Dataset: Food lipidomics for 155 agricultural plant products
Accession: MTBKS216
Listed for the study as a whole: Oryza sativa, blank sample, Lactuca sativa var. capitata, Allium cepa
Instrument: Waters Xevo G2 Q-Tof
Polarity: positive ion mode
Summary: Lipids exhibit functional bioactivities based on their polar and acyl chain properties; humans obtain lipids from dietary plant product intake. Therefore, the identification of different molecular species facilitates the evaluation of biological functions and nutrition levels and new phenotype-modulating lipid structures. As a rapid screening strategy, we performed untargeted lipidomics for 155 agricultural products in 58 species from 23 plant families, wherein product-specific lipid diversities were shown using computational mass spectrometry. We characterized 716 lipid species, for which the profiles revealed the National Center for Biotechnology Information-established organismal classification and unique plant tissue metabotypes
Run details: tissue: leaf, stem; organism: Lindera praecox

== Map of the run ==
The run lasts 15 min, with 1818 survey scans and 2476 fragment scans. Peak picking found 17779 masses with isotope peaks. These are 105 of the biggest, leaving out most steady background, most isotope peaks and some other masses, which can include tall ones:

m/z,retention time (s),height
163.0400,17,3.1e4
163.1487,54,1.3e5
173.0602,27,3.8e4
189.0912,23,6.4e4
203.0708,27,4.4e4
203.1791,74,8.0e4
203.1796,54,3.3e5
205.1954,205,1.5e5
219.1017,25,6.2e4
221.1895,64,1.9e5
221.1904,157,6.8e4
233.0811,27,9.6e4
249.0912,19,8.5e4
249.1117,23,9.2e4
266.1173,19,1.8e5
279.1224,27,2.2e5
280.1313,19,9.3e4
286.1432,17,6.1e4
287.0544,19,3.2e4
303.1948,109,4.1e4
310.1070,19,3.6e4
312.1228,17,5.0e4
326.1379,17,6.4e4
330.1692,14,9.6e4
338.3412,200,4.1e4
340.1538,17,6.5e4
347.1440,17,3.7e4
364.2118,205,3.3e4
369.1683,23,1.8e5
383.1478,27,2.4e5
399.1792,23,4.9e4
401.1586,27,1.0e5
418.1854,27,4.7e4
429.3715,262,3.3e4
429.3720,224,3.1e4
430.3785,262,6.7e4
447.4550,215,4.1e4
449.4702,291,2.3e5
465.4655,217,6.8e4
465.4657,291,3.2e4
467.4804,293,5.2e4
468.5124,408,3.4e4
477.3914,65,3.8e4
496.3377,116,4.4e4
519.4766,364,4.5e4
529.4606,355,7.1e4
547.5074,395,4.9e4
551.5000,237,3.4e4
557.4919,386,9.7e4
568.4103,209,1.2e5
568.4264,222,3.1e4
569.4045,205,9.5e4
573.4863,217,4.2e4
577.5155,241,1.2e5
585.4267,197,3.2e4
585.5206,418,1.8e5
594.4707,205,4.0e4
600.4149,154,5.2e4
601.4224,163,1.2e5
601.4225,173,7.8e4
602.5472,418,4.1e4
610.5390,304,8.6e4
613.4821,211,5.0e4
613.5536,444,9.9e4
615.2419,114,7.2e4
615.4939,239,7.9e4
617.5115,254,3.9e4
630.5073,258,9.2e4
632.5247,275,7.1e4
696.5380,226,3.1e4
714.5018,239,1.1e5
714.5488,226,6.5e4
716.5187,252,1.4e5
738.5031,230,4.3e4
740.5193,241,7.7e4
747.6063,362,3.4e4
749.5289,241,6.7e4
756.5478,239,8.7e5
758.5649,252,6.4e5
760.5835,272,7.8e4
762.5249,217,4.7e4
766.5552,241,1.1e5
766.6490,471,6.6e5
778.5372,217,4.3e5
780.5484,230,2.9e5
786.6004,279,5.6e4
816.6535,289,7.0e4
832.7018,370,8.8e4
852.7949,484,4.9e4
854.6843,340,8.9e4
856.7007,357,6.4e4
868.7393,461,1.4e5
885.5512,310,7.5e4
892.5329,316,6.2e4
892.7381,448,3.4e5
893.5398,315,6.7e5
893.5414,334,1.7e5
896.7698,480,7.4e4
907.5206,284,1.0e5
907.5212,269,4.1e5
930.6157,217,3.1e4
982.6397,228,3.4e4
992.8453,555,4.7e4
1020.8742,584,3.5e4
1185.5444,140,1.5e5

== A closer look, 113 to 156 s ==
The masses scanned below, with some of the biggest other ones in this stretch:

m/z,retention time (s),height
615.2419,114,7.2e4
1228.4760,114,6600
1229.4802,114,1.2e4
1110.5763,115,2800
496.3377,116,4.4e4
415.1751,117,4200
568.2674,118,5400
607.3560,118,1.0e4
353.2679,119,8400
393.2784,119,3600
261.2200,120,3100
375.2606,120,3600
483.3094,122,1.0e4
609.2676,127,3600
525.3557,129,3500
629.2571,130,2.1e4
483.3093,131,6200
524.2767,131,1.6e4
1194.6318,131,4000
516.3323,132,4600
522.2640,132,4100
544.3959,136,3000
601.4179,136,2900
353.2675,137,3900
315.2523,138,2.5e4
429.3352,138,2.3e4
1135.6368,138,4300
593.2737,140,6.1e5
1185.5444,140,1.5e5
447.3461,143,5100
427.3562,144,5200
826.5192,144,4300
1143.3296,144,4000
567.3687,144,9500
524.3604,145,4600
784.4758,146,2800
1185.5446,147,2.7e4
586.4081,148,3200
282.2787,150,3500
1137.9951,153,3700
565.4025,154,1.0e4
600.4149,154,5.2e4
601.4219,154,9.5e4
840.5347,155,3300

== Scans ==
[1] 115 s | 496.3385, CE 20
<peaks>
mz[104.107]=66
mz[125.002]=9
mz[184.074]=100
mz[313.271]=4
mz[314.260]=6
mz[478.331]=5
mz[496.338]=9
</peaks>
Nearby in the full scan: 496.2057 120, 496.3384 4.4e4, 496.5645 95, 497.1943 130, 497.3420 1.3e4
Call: [M+H]+ of LPC 16:0, C24H50NO7P (rule-based lipid annotation).
Fragment ions:
104.107 C5H14NO+
184.074 C5H15NO4P+
478.331 C24H49NO6P+ (loss of H2O)
496.338 C24H51NO7P+ precursor

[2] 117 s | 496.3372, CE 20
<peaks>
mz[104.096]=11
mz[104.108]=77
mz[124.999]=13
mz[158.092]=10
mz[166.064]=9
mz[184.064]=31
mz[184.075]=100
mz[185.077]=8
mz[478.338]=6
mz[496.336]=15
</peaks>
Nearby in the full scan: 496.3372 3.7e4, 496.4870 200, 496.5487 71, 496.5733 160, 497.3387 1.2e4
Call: The ion is C24H51NO7P+. Likely class: Glycerophospholipids. This scan alone may not settle the call.
Fragment ions:
124.999 C2H6O4P+
166.064 C12H8N+
184.075 C12H10NO+
496.336 C24H51NO7P+ precursor

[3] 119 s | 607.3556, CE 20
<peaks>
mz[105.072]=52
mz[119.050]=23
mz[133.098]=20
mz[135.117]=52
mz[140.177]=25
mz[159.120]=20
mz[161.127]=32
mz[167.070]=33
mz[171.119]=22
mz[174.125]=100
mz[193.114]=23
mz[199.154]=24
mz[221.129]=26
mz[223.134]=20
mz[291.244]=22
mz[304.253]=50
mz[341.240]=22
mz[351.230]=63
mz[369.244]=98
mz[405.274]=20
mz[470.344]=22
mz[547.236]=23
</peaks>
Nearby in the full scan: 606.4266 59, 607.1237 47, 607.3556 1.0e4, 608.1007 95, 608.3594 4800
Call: Fragments with one fitting formula: 135.117 C10H15+.

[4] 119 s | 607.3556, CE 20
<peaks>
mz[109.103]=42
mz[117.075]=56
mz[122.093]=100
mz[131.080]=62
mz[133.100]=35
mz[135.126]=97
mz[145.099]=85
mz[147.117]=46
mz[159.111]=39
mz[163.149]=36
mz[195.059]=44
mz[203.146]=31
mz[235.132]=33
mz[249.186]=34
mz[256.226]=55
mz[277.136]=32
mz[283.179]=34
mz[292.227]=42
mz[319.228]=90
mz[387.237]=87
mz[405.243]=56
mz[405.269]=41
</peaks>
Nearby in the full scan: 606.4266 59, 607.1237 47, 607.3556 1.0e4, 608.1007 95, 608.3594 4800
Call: Fragments with one fitting formula: 163.149 C12H19+, 147.117 C11H15+.

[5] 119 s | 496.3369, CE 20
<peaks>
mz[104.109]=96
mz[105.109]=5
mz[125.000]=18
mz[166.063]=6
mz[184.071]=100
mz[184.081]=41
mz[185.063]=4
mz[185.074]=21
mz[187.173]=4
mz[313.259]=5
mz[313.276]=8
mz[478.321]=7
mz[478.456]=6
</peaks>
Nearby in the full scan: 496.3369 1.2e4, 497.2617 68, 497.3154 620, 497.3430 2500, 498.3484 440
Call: The ion is C24H51NO7P+. This scan alone may not settle the call.

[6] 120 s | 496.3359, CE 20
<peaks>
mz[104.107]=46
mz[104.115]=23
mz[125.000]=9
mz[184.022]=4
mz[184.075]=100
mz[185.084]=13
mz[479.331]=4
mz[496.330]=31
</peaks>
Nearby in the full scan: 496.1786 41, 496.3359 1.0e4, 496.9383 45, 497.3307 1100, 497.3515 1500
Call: The ion is C24H51NO7P+. This scan alone may not settle the call.
Fragment ions:
104.107 C5H14NO+
125.000 C2H6O4P+
184.075 C12H10NO+
185.084 C12H11NO+•

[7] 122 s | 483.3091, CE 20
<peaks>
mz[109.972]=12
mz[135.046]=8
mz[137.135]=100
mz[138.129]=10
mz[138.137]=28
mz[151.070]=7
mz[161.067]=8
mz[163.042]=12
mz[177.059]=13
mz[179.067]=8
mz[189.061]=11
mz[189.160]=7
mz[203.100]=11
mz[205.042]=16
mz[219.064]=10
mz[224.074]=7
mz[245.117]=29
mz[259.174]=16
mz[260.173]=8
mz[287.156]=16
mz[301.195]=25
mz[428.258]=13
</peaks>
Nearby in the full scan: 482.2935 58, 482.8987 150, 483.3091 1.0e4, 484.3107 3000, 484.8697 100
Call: Fragments with one fitting formula: 138.129 C9H16N+.

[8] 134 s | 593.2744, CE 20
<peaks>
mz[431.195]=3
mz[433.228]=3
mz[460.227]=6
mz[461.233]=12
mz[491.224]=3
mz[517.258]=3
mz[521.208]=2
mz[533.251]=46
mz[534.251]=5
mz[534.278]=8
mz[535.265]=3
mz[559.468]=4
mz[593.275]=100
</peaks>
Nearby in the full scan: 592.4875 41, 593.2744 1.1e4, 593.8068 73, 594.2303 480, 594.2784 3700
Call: Neutral losses: C2H4O2 to 533.251, C5H8O4 to 461.233.

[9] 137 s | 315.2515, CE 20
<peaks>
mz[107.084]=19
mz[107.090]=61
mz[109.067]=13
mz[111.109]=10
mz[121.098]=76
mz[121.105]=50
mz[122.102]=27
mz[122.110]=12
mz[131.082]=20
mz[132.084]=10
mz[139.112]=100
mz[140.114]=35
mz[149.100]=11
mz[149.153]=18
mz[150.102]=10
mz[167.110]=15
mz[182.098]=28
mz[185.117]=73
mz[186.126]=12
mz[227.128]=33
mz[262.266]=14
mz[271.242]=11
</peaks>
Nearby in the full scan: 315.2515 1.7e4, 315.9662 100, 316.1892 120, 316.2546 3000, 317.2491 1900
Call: [M+H]+ of C18H34O4; best candidate, uncertain: Dibutyl sebacate, CCCCOC(=O)CCCCCCCCC(=O)OCCCC. Some main peaks are unassigned, so the spectrum may be mixed.

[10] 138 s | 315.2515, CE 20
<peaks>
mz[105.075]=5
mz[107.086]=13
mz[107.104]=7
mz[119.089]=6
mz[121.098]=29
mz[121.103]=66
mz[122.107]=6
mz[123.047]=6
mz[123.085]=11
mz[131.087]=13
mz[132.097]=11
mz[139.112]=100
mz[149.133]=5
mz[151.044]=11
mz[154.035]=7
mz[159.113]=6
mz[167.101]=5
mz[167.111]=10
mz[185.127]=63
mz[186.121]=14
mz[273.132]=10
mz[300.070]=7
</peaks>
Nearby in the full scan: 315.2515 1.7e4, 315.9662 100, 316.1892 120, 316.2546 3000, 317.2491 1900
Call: The ion is C18H35O4+. This scan alone may not settle the call. Some main peaks are unassigned, so the spectrum may be mixed.

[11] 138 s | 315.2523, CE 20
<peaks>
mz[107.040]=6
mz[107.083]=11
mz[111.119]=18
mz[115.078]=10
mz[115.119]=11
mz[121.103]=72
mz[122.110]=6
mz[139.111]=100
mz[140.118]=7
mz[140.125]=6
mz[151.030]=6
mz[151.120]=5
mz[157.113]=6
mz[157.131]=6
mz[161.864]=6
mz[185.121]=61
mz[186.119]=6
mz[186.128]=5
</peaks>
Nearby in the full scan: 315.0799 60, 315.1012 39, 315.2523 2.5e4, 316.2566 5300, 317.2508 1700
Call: The ion is C18H35O4+. This scan alone may not settle the call. Some main peaks are unassigned, so the spectrum may be mixed.

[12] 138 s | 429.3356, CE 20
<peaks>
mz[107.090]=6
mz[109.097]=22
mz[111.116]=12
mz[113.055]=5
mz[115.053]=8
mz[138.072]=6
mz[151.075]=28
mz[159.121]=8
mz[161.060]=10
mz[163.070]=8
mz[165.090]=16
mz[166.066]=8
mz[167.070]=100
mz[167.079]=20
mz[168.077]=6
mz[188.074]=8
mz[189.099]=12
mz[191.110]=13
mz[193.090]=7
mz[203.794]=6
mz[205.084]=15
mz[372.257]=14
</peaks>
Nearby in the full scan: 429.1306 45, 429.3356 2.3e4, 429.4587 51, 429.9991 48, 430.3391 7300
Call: Tentative composition C28H45O3+.
Fragment ions:
111.116 C8H15+
151.075 C9H11O2+
161.060 C10H9O2+
167.070 C9H11O3+

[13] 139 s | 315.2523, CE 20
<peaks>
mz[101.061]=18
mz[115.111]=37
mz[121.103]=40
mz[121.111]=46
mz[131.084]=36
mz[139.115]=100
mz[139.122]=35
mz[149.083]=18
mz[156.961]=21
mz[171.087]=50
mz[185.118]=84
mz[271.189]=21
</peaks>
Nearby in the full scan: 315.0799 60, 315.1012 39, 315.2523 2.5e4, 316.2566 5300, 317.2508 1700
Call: The ion is C18H35O4+. This scan alone may not settle the call. Some main peaks are unassigned, so the spectrum may be mixed.

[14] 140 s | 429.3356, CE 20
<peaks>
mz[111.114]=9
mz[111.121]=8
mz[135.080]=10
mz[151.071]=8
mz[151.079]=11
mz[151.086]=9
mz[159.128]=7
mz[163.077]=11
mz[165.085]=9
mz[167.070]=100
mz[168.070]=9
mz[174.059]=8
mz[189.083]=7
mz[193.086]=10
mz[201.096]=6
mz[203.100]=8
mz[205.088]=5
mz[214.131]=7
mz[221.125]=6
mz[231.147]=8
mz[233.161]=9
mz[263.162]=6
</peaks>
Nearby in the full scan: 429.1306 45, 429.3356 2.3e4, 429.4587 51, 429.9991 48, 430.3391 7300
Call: Tentative composition C28H45O3+.
Fragment ions:
135.080 C9H11O+
167.070 C9H11O3+
193.086 C11H13O3+

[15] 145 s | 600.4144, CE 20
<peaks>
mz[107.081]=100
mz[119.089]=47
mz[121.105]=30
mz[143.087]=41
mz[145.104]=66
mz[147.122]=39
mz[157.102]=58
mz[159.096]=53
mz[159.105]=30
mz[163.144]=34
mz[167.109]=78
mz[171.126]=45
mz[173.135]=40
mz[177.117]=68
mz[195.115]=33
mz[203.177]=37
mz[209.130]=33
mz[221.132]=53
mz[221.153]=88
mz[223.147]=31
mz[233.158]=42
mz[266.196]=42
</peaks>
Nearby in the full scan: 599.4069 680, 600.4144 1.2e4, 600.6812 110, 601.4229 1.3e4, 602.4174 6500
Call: Fragments with one fitting formula: 163.144 C7H19N2O2+, 157.102 C12H13+, 107.081 C3H11N2O2+.

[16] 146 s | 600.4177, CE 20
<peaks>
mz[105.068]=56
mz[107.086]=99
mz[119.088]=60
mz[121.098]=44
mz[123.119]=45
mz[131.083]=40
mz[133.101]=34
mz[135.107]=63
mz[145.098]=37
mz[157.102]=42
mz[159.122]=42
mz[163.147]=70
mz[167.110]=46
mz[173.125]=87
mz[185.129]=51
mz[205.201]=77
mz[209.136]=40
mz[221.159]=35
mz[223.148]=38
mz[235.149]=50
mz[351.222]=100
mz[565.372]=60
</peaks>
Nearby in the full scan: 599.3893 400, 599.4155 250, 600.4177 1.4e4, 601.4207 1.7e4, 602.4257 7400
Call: Fragments with one fitting formula: 133.101 C10H13+, 107.086 C8H11+.

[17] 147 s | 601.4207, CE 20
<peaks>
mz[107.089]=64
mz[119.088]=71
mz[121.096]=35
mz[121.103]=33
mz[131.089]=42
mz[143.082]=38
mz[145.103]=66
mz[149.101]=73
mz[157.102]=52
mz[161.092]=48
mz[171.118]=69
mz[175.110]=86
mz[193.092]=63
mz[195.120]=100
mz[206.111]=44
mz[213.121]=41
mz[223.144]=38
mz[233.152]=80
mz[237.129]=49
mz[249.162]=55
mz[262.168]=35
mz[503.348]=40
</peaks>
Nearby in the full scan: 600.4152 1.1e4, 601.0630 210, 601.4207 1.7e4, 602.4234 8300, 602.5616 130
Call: Fragments with one fitting formula: 157.102 C12H13+.

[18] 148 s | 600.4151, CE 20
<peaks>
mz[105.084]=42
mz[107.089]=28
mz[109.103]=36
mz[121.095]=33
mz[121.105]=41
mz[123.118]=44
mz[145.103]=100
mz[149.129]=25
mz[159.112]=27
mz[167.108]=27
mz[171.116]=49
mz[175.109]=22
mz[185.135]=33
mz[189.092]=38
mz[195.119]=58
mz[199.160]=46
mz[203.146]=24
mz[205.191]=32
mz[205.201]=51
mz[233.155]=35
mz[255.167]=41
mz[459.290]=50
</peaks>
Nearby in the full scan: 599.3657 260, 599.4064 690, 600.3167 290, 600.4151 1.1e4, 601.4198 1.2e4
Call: Fragments with one fitting formula: 167.108 C10H15O2+.

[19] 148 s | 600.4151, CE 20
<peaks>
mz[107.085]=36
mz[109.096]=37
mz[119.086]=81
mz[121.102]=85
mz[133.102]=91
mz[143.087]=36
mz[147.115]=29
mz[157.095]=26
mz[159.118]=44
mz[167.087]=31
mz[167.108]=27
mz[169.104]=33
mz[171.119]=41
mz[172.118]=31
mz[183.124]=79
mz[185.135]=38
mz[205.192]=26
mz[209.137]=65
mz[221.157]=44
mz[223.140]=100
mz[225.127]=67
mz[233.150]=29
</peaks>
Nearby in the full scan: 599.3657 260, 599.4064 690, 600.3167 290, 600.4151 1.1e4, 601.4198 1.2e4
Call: Fragments with one fitting formula: 133.102 C10H13+, 119.086 C9H11+.

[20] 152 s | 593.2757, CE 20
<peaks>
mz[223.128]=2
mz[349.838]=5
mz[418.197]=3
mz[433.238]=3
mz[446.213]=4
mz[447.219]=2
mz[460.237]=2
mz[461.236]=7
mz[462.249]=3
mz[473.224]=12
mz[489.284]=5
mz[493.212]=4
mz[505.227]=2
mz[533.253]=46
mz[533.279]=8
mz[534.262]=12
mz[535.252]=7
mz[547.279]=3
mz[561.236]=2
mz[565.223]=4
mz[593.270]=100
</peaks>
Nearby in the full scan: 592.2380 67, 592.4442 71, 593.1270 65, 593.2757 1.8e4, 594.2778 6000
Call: Neutral losses: C2H4O2 to 533.253, C5H8O4 to 461.236.

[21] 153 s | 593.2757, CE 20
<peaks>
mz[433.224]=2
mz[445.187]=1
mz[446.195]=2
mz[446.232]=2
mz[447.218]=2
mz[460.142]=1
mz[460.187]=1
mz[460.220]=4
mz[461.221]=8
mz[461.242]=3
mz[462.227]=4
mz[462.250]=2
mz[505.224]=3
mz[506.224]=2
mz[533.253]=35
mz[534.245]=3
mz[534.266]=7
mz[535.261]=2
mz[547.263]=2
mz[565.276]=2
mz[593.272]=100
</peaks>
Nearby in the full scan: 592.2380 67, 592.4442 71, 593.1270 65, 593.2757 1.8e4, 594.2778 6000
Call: Tentative composition C35H37N4O5+.
Fragment ions:
433.224 C25H29N4O3+ (loss of C10H8O2)
445.187 C25H25N4O4+ (loss of C10H12O)
446.195 C27H28NO5+ (loss of C8H9N3)
446.232 C28H32NO4+ (loss of C7H5N3O)
447.218 C29H27N4O+ (loss of C6H10O4)
460.187 C26H26N3O5+ (loss of C9H11N)
461.242 C28H33N2O4+ (loss of C7H4N2O)
462.227 C28H32NO5+ (loss of C7H5N3)
505.224 C31H29N4O3+ (loss of C4H8O2)
533.253 C33H33N4O3+ (loss of C2H4O2)
535.261 C34H35N2O4+ (loss of CH2N2O)
593.272 C35H37N4O5+ precursor

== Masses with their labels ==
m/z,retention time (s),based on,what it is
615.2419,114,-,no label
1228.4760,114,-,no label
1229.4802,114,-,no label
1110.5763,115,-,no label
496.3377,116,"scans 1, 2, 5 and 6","LPC 16:0, C24H50NO7P [M+H]+"
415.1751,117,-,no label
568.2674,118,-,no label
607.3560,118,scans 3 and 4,no label
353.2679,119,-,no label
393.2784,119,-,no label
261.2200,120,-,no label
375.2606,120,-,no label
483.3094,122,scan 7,no label
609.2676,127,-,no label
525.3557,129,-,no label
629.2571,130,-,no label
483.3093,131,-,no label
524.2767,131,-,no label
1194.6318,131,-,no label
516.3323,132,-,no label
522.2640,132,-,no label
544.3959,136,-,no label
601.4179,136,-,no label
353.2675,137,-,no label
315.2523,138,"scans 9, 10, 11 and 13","tentatively Dibutyl sebacate, C18H34O4 [M+H]+ (the spectrum may be mixed), usually a lab contaminant"
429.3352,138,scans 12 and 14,tentatively C28H45O3+
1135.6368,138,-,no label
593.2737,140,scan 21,tentatively C35H37N4O5+
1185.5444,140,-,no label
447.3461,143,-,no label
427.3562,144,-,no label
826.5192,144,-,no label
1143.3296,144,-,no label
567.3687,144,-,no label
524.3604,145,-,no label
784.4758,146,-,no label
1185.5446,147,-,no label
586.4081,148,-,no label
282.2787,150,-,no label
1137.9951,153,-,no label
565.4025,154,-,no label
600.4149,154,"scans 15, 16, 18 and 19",no label
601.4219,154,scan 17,no label
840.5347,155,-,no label